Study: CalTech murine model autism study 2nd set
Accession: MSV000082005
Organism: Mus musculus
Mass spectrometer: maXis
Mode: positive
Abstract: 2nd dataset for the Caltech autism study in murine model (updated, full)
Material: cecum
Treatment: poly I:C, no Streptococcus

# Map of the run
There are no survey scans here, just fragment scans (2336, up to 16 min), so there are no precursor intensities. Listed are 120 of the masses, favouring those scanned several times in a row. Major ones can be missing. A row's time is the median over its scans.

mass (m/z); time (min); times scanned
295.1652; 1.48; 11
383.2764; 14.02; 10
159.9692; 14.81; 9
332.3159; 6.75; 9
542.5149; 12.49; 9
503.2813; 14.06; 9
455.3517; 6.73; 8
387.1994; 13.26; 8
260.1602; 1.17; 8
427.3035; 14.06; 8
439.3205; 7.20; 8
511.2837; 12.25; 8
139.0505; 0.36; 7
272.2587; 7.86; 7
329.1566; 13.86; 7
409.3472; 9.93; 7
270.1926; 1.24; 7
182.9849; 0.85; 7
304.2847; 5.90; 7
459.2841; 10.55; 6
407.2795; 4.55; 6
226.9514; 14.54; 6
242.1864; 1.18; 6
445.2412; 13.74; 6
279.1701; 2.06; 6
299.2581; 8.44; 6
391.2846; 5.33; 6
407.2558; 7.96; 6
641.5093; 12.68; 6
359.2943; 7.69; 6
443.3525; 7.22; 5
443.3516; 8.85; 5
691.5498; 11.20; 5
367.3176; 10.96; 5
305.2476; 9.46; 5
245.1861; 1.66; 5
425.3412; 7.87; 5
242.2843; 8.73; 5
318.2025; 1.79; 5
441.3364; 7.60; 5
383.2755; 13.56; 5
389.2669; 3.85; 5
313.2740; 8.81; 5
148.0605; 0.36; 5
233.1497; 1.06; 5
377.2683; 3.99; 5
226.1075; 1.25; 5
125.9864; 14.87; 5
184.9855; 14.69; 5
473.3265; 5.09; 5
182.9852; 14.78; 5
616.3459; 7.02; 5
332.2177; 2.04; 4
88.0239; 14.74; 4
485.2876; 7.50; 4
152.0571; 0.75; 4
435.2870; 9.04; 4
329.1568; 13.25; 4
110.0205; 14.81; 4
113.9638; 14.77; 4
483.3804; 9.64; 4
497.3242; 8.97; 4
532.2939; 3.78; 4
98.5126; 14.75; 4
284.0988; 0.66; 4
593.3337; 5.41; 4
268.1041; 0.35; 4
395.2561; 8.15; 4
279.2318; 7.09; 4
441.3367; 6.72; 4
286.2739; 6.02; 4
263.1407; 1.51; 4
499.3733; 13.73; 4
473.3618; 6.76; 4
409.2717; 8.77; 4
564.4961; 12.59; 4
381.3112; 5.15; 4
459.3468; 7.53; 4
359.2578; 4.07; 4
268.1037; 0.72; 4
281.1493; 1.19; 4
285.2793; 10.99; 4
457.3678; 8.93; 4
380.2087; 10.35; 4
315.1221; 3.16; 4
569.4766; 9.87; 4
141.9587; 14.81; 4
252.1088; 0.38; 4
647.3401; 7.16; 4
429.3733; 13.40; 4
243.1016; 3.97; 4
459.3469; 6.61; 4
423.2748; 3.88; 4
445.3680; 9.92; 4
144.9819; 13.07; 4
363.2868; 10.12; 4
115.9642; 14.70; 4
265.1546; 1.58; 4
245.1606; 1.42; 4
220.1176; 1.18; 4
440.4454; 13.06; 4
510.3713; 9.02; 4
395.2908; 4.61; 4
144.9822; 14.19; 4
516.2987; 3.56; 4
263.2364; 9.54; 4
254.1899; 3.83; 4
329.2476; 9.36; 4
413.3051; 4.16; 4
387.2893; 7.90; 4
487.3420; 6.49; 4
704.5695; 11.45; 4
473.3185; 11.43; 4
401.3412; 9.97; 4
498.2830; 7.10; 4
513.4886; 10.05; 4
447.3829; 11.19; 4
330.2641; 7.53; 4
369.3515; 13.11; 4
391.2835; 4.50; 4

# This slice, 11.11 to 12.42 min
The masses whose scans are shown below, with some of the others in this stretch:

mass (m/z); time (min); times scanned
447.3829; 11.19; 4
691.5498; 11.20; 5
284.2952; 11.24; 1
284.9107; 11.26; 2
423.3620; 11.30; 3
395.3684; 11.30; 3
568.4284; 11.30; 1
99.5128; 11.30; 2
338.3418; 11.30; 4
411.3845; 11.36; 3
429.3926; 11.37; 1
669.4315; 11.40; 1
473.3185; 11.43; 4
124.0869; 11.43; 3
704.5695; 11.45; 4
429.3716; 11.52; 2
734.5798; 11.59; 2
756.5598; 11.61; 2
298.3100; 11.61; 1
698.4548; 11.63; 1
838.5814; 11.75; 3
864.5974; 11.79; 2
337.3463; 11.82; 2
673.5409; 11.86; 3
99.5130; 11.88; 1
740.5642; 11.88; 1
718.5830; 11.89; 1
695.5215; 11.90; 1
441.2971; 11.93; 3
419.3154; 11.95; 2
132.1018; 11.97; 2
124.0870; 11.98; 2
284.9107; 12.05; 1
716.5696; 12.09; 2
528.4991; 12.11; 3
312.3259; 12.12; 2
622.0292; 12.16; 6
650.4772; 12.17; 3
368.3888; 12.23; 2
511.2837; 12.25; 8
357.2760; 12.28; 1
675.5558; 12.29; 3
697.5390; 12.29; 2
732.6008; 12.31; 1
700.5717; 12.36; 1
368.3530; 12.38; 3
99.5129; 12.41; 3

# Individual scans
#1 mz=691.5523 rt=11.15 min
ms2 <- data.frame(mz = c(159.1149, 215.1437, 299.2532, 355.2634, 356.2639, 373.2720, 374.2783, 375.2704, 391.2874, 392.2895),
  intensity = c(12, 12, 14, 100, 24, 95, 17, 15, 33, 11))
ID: Tentative composition C42H75O7+. A better scan would help confirm this.

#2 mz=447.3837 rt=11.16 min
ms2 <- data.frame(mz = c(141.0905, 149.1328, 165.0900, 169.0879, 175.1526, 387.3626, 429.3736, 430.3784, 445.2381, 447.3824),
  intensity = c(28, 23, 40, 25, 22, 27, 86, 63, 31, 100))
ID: Mass differences fit H2O to 429.3736, C2H4O2 to 387.3626. Ion C29H51O3+, likely [M+H]+ of C29H50O3; structure open.

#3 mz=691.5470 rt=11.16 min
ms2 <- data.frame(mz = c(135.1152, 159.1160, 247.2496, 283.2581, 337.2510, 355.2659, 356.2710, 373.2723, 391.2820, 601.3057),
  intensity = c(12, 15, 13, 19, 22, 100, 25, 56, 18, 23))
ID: Tentative composition C42H75O7+. A better scan would help confirm this.

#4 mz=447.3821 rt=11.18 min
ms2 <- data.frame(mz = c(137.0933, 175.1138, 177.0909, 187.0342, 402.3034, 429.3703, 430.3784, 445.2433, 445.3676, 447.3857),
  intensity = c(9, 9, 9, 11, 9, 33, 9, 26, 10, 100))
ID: Ion C29H51O3+, likely [M+H]+ of C29H50O3; structure open.

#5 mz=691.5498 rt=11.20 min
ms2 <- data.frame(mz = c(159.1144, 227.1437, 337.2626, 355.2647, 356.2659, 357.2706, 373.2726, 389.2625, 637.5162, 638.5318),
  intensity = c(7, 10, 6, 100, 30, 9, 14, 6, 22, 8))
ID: Tentative composition C42H75O7+. A better scan would help confirm this.

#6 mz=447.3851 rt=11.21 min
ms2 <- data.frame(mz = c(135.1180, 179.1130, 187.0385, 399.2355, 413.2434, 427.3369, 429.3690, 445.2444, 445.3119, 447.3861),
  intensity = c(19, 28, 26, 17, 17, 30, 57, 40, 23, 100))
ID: Tentative composition C29H51O3+. A better scan would help confirm this. Much of the strong signal is not assigned to this ion.

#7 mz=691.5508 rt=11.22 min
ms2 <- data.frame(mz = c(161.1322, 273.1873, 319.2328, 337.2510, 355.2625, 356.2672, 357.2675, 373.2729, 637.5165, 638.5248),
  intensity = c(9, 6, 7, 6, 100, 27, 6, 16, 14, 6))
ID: Tentative composition C42H75O7+. A better scan would help confirm this.

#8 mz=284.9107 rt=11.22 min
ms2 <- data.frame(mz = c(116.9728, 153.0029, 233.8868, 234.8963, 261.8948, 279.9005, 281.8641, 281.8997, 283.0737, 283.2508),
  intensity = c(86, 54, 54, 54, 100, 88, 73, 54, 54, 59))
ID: Likely inorganic or metal-containing ion.

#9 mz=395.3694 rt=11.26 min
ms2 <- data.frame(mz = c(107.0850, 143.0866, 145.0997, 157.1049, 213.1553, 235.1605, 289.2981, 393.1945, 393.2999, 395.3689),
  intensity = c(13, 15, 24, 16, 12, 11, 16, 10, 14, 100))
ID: Low-mass fragments fit 107.0850 C8H11+.

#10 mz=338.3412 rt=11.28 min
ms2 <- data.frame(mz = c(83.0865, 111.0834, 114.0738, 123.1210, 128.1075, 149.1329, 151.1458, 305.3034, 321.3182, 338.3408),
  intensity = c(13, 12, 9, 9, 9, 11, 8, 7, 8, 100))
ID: The ion is C22H44NO+. A better scan would help confirm this.

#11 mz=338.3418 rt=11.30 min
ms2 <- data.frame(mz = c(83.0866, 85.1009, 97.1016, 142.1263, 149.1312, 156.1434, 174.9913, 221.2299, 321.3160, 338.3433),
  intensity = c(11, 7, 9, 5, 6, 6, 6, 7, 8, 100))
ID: Mass differences fit NH3 to 321.3160. Tentative composition C22H44NO+.

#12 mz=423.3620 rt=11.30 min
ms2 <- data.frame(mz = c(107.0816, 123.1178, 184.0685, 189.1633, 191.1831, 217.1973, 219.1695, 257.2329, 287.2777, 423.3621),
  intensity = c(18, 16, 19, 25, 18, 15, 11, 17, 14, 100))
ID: Tentative composition C30H47O+.

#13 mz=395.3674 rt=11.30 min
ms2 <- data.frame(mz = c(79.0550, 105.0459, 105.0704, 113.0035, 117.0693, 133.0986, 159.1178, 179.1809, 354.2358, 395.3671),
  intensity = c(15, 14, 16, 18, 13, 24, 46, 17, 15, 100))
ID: The ion is C29H47+. A better scan would help confirm this.

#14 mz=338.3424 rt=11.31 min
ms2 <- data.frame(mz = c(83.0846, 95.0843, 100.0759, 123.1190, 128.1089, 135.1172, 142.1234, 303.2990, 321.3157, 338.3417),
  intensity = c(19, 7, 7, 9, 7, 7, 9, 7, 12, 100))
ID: Mass differences fit NH3 to 321.3157. Tentative composition C22H44NO+.

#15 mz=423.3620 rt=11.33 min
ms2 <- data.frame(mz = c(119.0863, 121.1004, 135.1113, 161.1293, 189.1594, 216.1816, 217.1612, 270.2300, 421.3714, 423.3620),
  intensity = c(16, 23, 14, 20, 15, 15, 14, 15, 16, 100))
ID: Tentative composition C30H47O+. Much of the strong signal is not assigned to this ion.

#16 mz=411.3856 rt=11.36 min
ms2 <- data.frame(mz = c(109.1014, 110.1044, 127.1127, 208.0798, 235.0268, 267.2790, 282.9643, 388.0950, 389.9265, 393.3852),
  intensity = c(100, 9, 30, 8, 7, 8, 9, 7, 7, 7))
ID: Low-mass fragments fit 109.1014 C8H13+.

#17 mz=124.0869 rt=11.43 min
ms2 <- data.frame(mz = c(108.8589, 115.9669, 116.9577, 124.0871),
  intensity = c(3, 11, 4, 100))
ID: Tentative composition C6H10N3+.

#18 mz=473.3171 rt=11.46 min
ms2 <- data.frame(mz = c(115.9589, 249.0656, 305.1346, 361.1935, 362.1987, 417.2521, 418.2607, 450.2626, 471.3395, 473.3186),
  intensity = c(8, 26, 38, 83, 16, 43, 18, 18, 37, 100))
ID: The ion is C29H46O3P+. A better scan would help confirm this.

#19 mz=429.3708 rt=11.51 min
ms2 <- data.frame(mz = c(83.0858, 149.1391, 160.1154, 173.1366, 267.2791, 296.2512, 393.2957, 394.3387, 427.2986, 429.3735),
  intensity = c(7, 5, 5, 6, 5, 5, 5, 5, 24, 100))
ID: Tentative composition C29H49O2+. A better scan would help confirm this.

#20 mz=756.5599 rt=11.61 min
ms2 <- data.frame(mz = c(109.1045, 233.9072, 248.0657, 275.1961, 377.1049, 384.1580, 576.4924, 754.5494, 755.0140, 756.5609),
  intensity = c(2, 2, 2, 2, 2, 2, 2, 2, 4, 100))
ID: Tentative composition C40H79NNaO10+. This ion alone may not settle the call.

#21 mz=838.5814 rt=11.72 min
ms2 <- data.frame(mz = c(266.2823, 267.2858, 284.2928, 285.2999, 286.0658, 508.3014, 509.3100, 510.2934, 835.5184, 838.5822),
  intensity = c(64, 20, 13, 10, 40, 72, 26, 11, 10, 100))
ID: Tentative composition C43H85NO12P+. A better scan would help confirm this.

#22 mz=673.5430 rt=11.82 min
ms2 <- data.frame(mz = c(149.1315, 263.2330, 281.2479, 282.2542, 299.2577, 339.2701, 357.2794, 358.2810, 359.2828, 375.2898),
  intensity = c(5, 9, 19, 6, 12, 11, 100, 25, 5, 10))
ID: Tentatively CCCCCCCCC=CCCCCCCCC(=O)OC1CCC2(C)C(C1)CC(O)C1C2CC(O)C2(C)C(C(C)CCC(=O)O)CCC12 or a related isomer (C42H72O6, [M+H]+). A better scan would help confirm this.

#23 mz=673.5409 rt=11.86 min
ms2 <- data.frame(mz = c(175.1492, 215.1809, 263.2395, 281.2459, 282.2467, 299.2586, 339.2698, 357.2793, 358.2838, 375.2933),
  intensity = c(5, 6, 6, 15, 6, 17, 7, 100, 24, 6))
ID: [M+H]+ of C42H72O6; probably CCCCCCCCC=CCCCCCCCC(=O)OC1CCC2(C)C(C1)CC(O)C1C2CC(O)C2(C)C(C(C)CCC(=O)O)CCC12 or a near isomer. A better scan would help confirm this.

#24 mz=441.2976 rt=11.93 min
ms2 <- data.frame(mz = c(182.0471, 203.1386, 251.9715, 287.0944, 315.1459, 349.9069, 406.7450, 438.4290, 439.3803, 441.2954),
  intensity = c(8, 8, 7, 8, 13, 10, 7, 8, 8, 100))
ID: Tentative composition C26H42NaO4+. A better scan would help confirm this.

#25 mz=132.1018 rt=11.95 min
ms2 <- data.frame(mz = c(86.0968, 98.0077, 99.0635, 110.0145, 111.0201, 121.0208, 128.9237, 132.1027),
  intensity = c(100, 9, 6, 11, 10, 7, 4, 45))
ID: Mass differences fit CH2O2 to 86.0968. Tentatively Leucine, CC(C)CC(N)C(=O)O or a related isomer (C6H13NO2, [M+H]+). Class: Carboxylic acids and derivatives. A better scan would help confirm this.

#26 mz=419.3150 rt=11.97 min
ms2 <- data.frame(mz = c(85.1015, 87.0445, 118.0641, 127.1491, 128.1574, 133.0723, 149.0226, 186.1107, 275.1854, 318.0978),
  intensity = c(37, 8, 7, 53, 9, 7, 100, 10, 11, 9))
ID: Ion C26H43O4+, likely [M+H]+ of C26H42O4; structure open. Class: Benzene and substituted derivatives.
Structure candidates for C26H42O4 [M+H]+, most likely first: Diisononyl phthalate, CC(C)CCCCCCOC(=O)c1ccccc1C(=O)OCCCCCCC(C)C 0.26; Octyl decyl phthalate, CCCCCCCCCCOC(=O)c1ccccc1C(=O)OCCCCCCCC 0.05; bis(4,5,5-trimethylhexyl) benzene-1,2-dicarboxylate, CC(CCCOC(=O)c1ccccc1C(=O)OCCCC(C)C(C)(C)C)C(C)(C)C 0.04; Dinonyl phthalate, CCCCCCCCCOC(=O)c1ccccc1C(=O)OCCCCCCCCC 0.04; Bis(3,5,5-trimethylhexyl) phthalate, CC(CCOC(=O)c1ccccc1C(=O)OCCC(C)CC(C)(C)C)CC(C)(C)C 0.03; something else 0.58

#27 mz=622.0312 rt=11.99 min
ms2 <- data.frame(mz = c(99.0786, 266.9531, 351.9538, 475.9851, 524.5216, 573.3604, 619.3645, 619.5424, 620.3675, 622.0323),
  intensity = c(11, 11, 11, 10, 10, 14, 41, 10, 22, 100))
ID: Unknown.

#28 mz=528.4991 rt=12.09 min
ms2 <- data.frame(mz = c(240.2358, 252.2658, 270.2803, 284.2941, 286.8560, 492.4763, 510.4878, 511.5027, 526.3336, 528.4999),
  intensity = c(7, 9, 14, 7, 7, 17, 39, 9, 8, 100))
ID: Mass differences fit H2O to 510.4878. Ion C32H66NO4+, likely [M+H]+ of C32H65NO4; structure open.

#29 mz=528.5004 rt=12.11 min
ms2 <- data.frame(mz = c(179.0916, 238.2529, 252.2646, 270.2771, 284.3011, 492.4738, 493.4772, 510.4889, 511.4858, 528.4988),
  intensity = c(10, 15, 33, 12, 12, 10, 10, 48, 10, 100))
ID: The ion is C32H66NO4+. A better scan would help confirm this.

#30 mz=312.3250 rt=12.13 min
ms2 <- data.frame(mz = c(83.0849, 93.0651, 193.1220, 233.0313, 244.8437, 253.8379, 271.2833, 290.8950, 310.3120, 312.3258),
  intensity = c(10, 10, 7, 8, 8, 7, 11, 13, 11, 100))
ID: Tentative composition C20H42NO+. A better scan would help confirm this.

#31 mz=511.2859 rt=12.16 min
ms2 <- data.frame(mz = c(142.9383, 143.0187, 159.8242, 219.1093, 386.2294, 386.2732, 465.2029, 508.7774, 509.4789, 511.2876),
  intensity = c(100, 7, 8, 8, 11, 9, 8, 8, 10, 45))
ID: No confident match or formula.

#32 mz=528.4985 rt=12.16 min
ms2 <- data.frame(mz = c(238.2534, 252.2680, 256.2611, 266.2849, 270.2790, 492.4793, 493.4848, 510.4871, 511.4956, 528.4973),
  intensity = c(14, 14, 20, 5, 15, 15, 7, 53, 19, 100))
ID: Ion C32H66NO4+, likely [M+H]+ of C32H65NO4; structure open. Class: Sphingolipids.

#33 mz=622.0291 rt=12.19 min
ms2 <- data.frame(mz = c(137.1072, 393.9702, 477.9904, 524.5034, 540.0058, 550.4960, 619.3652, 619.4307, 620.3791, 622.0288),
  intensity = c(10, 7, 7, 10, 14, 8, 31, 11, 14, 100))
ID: Low-mass fragments fit 137.1072 C8H13N2+.

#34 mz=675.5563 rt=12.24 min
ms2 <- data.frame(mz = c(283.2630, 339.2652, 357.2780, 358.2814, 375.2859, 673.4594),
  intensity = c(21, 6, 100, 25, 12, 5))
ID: Ion C42H75O6+, likely [M+H]+ of C42H74O6; structure open. A better scan would help confirm this.
Structure candidates for C42H74O6 [M+H]+, most likely first: CCCCCCC(O)CCCCCCCCCCC(=O)OC1CCC2(C)C(CCC3C2CC(O)C2(C)C(C(C)CCC(=O)O)CCC32)C1 (in silico) 0.06; CCCCCCC(O)CCCCCCCCCCC(=O)OC1CCC2(C)C(C1)CC(O)C1C2CCC2(C)C(C(C)CCC(=O)O)CCC12 (in silico) 0.04; something else 0.90

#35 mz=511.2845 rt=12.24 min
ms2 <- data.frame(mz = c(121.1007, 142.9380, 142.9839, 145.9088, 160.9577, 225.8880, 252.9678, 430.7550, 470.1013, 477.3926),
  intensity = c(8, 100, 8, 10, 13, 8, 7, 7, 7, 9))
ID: Low-mass fragments fit 121.1007 C9H13+.

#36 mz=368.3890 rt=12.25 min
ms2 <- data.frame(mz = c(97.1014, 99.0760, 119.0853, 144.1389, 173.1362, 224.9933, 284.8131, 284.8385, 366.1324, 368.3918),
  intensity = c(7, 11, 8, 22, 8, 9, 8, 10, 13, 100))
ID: Low-mass fragments fit 144.1389 C8H18NO+, 119.0853 C9H11+, 97.1014 C7H13+.

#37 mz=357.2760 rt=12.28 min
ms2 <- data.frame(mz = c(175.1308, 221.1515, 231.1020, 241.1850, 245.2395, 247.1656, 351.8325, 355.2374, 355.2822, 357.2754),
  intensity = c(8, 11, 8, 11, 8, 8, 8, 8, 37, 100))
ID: No confident match or formula.

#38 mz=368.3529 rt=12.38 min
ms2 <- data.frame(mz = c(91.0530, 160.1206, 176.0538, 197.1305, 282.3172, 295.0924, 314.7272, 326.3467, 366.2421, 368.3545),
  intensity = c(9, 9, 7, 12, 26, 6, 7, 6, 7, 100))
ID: Tentative composition C23H46NO2+. A better scan would help confirm this.

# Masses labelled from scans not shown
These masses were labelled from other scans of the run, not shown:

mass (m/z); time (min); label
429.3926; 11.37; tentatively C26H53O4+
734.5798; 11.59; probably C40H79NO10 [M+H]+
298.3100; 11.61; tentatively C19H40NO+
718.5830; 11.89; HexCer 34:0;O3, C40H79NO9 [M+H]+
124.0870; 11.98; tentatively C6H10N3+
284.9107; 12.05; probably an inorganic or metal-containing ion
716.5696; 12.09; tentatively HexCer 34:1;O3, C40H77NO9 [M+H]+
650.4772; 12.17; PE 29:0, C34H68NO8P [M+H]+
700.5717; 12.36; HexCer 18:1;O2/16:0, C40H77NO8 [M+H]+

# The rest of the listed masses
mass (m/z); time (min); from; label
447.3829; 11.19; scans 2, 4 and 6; probably C29H50O3 [M+H]+
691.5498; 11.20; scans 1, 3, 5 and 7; tentatively C42H75O7+
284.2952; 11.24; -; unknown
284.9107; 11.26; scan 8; probably an inorganic or metal-containing ion
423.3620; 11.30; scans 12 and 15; tentatively C30H47O+
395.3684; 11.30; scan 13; probably C29H47+
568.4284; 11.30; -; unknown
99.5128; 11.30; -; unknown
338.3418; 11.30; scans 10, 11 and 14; probably C22H44NO+
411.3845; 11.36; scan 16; unknown
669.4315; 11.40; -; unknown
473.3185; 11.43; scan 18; probably C29H46O3P+
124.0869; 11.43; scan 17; tentatively C6H10N3+
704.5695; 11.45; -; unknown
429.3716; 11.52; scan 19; tentatively C29H49O2+
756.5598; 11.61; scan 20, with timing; probably [M+Na]+ of the molecule that gives 734.5798 (C40H79NO10)
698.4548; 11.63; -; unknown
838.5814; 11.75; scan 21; tentatively C43H85NO12P+
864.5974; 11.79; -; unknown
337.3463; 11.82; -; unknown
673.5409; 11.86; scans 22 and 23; likely CCCCCCCCC=CCCCCCCCC(=O)OC1CCC2(C)C(C1)CC(O)C1C2CC(O)C2(C)C(C(C)CCC(=O)O)CCC12 or an isomer, C42H72O6 [M+H]+
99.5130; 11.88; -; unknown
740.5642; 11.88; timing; probably [M+Na]+ of the molecule that gives 718.5830 (HexCer 34:0;O3)
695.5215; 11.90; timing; probably [M+Na]+ of the molecule that gives 673.5409 (C42H72O6)
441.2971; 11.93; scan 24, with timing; probably [M+Na]+ of the molecule that gives 419.3154 (C26H42O4)
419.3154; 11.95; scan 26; probably C26H42O4 [M+H]+
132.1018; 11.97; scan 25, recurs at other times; tentatively Leucine or an isomer, C6H13NO2 [M+H]+ (perhaps background, or a peak's tail)
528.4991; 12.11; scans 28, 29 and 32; probably C32H65NO4 [M+H]+
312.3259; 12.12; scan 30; tentatively C20H42NO+
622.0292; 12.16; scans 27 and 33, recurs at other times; unknown (perhaps background, or a peak's tail)
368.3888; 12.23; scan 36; unknown
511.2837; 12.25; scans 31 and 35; unknown
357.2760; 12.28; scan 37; unknown
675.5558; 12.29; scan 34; probably C42H74O6 [M+H]+
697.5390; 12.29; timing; probably [M+Na]+ of the molecule that gives 675.5558 (C42H74O6)
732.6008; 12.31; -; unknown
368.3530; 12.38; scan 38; tentatively C23H46NO2+
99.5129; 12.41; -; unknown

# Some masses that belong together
- At 11.59 min, 2 masses probably come from one molecule, C40H79NO10: 734.5798 [M+H]+ and 756.5598 [M+Na]+.
- At 11.86 min, 2 masses probably come from one molecule, likely CCCCCCCCC=CCCCCCCCC(=O)OC1CCC2(C)C(C1)CC(O)C1C2CC(O)C2(C)C(C(C)CCC(=O)O)CCC12 or an isomer (C42H72O6): 673.5409 [M+H]+ and 695.5215 [M+Na]+.
- At 11.89 min, 2 masses probably come from one molecule, HexCer 34:0;O3 (C40H79NO9): 718.5830 [M+H]+ and 740.5642 [M+Na]+.
- At 11.95 min, 2 masses probably come from one molecule, C26H42O4: 419.3154 [M+H]+ and 441.2971 [M+Na]+.
- At 12.29 min, 2 masses probably come from one molecule, C42H74O6: 675.5558 [M+H]+ and 697.5390 [M+Na]+.